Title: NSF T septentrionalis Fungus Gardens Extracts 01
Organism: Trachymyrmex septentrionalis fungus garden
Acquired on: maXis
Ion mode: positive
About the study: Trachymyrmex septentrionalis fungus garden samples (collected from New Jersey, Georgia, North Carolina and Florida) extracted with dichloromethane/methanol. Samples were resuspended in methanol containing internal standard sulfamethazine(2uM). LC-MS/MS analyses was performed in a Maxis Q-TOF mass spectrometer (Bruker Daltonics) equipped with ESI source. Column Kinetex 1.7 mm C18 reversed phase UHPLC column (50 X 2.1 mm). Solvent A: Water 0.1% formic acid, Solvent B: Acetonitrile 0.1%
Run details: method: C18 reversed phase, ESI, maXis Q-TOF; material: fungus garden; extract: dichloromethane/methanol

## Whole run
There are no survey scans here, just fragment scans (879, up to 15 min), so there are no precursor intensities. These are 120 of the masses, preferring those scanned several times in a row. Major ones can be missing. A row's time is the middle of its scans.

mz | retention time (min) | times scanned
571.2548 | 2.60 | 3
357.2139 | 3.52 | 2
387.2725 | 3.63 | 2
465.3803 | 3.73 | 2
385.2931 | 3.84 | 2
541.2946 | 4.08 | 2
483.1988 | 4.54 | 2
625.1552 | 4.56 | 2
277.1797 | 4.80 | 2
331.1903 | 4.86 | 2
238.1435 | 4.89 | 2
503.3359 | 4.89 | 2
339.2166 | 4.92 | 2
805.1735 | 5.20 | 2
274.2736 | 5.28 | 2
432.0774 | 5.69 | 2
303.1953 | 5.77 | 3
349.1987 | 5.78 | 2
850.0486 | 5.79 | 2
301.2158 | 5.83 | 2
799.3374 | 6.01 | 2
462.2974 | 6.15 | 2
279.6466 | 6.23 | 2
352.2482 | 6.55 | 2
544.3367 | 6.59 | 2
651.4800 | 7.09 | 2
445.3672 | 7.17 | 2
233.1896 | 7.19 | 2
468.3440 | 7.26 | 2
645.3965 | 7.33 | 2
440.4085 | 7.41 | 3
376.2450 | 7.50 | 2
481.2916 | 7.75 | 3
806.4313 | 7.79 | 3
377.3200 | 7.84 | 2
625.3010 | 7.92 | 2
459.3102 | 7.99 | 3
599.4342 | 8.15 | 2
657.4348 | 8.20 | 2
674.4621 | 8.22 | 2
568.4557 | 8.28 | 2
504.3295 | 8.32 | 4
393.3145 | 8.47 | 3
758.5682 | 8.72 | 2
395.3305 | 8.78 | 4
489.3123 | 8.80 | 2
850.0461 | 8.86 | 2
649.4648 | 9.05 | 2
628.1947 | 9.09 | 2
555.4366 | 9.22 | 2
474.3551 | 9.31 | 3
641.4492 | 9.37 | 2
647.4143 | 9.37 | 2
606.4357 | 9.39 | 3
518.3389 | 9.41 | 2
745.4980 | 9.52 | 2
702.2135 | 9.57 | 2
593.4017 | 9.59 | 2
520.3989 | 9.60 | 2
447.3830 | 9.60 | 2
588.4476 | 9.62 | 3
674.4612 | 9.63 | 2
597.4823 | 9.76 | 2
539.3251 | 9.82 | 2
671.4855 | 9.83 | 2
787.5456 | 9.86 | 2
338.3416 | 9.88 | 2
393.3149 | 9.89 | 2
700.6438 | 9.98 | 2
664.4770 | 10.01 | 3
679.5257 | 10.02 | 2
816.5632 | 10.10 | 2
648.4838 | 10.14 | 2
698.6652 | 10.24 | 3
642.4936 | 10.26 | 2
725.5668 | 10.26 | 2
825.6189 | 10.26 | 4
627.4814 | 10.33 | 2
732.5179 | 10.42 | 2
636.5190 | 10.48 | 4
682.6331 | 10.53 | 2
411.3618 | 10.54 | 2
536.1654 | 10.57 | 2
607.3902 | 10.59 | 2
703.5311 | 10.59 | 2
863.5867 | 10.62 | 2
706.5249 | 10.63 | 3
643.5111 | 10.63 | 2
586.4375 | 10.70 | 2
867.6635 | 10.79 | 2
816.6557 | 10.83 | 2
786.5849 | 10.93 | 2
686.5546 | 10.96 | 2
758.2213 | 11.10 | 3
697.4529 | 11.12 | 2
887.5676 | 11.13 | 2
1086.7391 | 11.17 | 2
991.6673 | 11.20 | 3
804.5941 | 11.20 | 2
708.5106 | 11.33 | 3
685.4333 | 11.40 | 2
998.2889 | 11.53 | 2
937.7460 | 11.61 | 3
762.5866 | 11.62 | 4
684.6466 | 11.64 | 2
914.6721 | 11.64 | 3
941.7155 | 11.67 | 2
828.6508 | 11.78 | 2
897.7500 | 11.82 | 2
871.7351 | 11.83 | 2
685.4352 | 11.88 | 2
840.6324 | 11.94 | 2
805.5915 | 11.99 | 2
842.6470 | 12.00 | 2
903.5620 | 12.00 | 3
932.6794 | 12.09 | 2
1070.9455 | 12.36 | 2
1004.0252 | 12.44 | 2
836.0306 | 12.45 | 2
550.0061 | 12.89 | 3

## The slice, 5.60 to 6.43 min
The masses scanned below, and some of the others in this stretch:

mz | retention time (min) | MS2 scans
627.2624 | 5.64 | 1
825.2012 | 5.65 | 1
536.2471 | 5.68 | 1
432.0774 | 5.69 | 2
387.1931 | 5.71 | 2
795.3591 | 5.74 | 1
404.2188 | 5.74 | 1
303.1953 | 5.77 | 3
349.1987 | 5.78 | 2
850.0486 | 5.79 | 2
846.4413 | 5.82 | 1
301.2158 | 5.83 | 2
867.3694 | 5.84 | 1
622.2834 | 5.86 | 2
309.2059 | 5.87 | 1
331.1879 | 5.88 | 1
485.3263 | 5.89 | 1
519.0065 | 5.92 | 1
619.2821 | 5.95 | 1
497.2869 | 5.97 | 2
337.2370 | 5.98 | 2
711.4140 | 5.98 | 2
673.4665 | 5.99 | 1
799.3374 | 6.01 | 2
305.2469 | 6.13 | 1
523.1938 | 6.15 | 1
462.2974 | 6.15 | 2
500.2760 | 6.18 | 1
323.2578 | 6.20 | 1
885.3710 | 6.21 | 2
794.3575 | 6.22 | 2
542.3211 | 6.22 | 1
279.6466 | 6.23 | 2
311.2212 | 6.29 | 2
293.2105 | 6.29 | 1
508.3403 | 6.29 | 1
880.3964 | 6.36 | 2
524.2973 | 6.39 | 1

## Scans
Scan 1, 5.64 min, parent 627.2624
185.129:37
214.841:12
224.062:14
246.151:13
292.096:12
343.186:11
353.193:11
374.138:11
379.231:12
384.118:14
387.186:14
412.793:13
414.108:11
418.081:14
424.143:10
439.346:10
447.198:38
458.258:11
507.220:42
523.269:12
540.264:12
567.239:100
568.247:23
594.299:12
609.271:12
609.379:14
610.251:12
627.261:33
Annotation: Ion formula probably C28H44NaO14+.
Peak assignments: 343.186: C19H28NaO4+; 353.193: C17H30NaO6+; 379.231: C18H35O8+; 387.186: C15H31O11+; 447.198: C22H32NaO8+; 567.239: C26H40NaO12+ (C2H4O2 lost); 568.247: C26H41NaO12+•; 627.261: precursor

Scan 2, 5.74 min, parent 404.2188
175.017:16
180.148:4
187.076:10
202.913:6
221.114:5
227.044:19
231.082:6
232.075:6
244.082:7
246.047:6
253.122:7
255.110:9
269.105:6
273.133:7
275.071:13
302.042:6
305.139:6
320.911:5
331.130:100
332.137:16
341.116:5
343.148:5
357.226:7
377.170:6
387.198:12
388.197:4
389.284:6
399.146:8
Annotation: Ion formula probably C22H26N7O+.
Peak assignments: 221.114: C9H13N6O+; 232.075: C16H10NO+; 305.139: C18H17N4O+ (C4H9N3 lost); 331.130: C18H15N6O+ (C4H11N lost); 332.137: C18H16N6O+•

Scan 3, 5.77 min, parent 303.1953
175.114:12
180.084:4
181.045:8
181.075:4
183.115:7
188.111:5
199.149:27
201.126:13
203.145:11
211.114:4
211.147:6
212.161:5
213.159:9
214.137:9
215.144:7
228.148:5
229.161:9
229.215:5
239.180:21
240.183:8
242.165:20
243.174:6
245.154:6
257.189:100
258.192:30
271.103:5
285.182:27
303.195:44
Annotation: Ion formula C19H27O3+; adduct and structure open. This scan alone may not settle the call.
Peak assignments: 201.126: C14H17O+; 211.147: C16H19+ (C3H8O3 lost); 215.144: C15H19O+ (C4H8O2 lost); 239.180: C18H23+ (CH2O2 + H2O lost); 243.174: C17H23O+ (C2H4O2 lost); 245.154: C16H21O2+ (C3H6O lost); 257.189: C18H25O+ (CH2O2 lost); 303.195: precursor

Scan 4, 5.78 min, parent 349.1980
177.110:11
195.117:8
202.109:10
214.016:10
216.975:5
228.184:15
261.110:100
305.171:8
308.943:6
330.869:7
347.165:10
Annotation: Unassigned.

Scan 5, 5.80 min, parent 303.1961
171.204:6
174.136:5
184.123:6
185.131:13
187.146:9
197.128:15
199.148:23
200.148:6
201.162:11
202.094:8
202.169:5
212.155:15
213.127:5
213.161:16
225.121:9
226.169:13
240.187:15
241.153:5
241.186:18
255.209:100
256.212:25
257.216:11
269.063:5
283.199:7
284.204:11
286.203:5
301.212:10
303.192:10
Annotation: Ion formula C19H27O3+; adduct and structure open. This scan alone may not settle the call.

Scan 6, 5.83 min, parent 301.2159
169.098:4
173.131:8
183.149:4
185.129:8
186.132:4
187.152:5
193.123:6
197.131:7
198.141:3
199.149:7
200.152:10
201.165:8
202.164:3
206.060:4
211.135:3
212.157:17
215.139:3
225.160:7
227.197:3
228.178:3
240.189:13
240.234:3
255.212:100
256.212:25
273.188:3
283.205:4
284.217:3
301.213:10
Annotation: Ion formula C20H29O2+; adduct and structure open. This scan alone may not settle the call.

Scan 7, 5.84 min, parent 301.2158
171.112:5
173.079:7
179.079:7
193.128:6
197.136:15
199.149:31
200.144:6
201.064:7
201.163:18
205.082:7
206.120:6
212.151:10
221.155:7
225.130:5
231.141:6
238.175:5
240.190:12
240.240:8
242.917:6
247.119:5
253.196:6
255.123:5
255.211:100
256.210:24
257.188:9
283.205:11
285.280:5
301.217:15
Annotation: Ion formula C20H29O2+; adduct and structure open. Likely class: Prenol lipids.
Peak assignments: 199.149: C15H19+; 201.163: C15H21+; 253.196: C19H25+ (CH4O2 lost); 255.211: C19H27+ (CH2O2 lost); 283.205: C20H27O+ (H2O lost); 301.217: precursor
Possible structures for C20H30O3 [M+H-H2O]+ (probability): (Ent-7alpha)-7-Hydroxy-8(14),15-pimaradien-19-oic acid, C=CC1(C)C=C2C(O)CC3C(C)(C(=O)O)CCCC3(C)C2CC1 (0.20); none of these (0.80)

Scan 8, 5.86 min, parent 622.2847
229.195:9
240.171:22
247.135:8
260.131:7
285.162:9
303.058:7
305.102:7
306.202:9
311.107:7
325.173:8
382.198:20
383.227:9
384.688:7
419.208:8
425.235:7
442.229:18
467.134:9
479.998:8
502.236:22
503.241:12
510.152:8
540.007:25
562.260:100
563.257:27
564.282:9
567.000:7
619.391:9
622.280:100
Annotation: Ion formula probably C29H45NNaO12+. This scan alone may not settle the call.
Peak assignments: 229.195: C17H25+; 240.171: C15H23NNa+; 305.102: C16H17O6+; 311.107: C22H15O2+; 382.198: C21H29NNaO4+; 383.227: C17H35O9+; 419.208: C23H31O7+; 442.229: C18H36NO11+; 562.260: C27H41NNaO10+ (C2H4O2 lost); 564.282: C29H42NO10+; 622.280: precursor

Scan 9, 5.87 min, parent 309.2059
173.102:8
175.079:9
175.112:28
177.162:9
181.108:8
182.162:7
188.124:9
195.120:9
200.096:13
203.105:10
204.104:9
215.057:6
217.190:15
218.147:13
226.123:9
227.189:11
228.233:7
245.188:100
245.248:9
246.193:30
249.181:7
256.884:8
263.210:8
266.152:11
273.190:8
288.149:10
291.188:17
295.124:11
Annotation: Ion formula C18H29O4+; adduct and structure open.

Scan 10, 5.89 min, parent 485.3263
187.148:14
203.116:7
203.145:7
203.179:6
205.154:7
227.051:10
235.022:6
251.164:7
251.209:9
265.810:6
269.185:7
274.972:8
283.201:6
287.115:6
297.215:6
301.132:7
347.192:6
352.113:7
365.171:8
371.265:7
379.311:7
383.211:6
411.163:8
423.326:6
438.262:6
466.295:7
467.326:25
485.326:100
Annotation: Ion formula C30H45O5+; adduct and structure open. This scan alone may not settle the call.

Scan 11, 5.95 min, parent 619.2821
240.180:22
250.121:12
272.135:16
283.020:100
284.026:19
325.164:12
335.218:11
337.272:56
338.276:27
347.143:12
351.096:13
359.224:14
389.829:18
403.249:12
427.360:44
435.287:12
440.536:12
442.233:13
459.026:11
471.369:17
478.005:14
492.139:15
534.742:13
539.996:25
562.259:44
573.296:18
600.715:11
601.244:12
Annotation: Ion formula probably C27H49NaO12P+. This scan alone may not settle the call.

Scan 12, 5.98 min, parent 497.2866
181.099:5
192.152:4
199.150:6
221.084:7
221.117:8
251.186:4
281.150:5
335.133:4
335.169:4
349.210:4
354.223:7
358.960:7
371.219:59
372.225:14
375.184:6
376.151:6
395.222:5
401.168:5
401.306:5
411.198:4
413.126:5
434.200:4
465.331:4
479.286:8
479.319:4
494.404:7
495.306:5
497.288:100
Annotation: Ion formula probably C28H42NaO6+.

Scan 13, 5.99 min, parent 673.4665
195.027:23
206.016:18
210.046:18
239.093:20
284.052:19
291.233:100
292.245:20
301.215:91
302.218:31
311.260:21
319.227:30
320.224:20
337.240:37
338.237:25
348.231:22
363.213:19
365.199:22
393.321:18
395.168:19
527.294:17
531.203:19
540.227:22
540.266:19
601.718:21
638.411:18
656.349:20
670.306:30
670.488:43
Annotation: Ion formula C40H65O8+; adduct and structure open. This scan alone may not settle the call.

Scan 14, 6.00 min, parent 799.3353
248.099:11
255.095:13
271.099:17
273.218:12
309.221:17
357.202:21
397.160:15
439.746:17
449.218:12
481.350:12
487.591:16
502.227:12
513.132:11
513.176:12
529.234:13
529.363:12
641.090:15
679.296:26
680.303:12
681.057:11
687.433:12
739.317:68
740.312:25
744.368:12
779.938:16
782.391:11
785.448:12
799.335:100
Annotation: Ion formula probably C36H56NaO18+.

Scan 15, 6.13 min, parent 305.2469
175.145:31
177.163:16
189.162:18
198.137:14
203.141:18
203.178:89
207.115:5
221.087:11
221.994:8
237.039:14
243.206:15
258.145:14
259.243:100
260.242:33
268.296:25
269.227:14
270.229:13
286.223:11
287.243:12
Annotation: Ion formula probably C20H33O2+. This scan alone may not settle the call.

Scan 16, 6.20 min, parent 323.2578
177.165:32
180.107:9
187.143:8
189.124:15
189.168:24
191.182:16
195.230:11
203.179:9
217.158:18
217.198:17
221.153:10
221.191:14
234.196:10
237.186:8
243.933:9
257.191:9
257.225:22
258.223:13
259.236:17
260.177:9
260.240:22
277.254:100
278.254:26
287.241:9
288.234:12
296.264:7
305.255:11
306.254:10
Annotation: C20H35O3+; most likely C20H34O3 as [M+H]+. No structure assigned. Some main peaks are unassigned, so the spectrum may be mixed.

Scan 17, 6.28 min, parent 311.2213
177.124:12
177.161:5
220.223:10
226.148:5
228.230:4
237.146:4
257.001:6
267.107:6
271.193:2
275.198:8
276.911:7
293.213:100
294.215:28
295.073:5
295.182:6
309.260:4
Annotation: C18H31O4+; most likely C18H30O4 as [M+H]+. No structure assigned.

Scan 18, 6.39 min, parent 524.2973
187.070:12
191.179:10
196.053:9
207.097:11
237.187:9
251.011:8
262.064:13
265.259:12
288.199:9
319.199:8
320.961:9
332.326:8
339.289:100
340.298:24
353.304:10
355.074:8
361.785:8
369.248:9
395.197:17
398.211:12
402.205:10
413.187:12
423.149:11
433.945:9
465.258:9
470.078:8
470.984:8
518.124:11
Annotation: Ion formula probably C24H47NO9P+. Likely class: Glycerophospholipids.
Peak assignments: 191.179: C14H23+; 251.011: C11H8O5P+; 339.289: C21H39O3+; 353.304: C22H41O3+; 395.197: C21H32O5P+

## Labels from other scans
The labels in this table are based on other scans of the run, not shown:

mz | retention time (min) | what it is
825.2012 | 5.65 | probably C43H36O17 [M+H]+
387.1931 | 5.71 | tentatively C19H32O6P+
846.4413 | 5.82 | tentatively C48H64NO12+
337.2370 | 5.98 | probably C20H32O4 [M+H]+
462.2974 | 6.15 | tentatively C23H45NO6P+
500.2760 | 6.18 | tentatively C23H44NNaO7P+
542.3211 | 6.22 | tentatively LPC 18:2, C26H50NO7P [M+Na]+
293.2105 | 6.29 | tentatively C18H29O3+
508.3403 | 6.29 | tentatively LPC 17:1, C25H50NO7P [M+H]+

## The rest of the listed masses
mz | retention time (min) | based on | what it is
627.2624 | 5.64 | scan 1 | tentatively C28H44NaO14+
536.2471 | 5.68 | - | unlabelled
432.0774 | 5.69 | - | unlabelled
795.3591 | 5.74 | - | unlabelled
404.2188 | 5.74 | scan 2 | tentatively C22H26N7O+
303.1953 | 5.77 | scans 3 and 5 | probably C19H27O3+
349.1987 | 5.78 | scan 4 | unlabelled
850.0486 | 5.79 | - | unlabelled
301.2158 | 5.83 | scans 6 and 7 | probably C20H29O2+
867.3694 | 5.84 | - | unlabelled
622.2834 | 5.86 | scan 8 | tentatively C29H45NNaO12+
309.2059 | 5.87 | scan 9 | probably C18H29O4+
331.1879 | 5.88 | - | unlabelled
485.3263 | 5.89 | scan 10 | probably C30H45O5+
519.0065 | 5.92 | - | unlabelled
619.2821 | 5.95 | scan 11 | tentatively C27H49NaO12P+
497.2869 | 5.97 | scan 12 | tentatively C28H42NaO6+
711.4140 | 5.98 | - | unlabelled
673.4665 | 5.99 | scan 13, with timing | probably [2M+H]+ of the molecule that gives 337.2370 (C20H32O4)
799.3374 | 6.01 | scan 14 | tentatively C36H56NaO18+
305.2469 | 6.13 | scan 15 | tentatively C20H33O2+
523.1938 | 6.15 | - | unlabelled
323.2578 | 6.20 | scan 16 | probably C20H34O3 [M+H]+ (the spectrum may be mixed)
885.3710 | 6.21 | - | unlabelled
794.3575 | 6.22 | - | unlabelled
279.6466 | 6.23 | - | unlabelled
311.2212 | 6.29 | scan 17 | probably C18H30O4 [M+H]+
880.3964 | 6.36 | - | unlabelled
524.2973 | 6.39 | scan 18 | tentatively C24H47NO9P+

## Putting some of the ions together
- At 5.98 min, 2 masses probably come from one molecule, C20H32O4: 337.2370 [M+H]+ and 673.4665 [2M+H]+.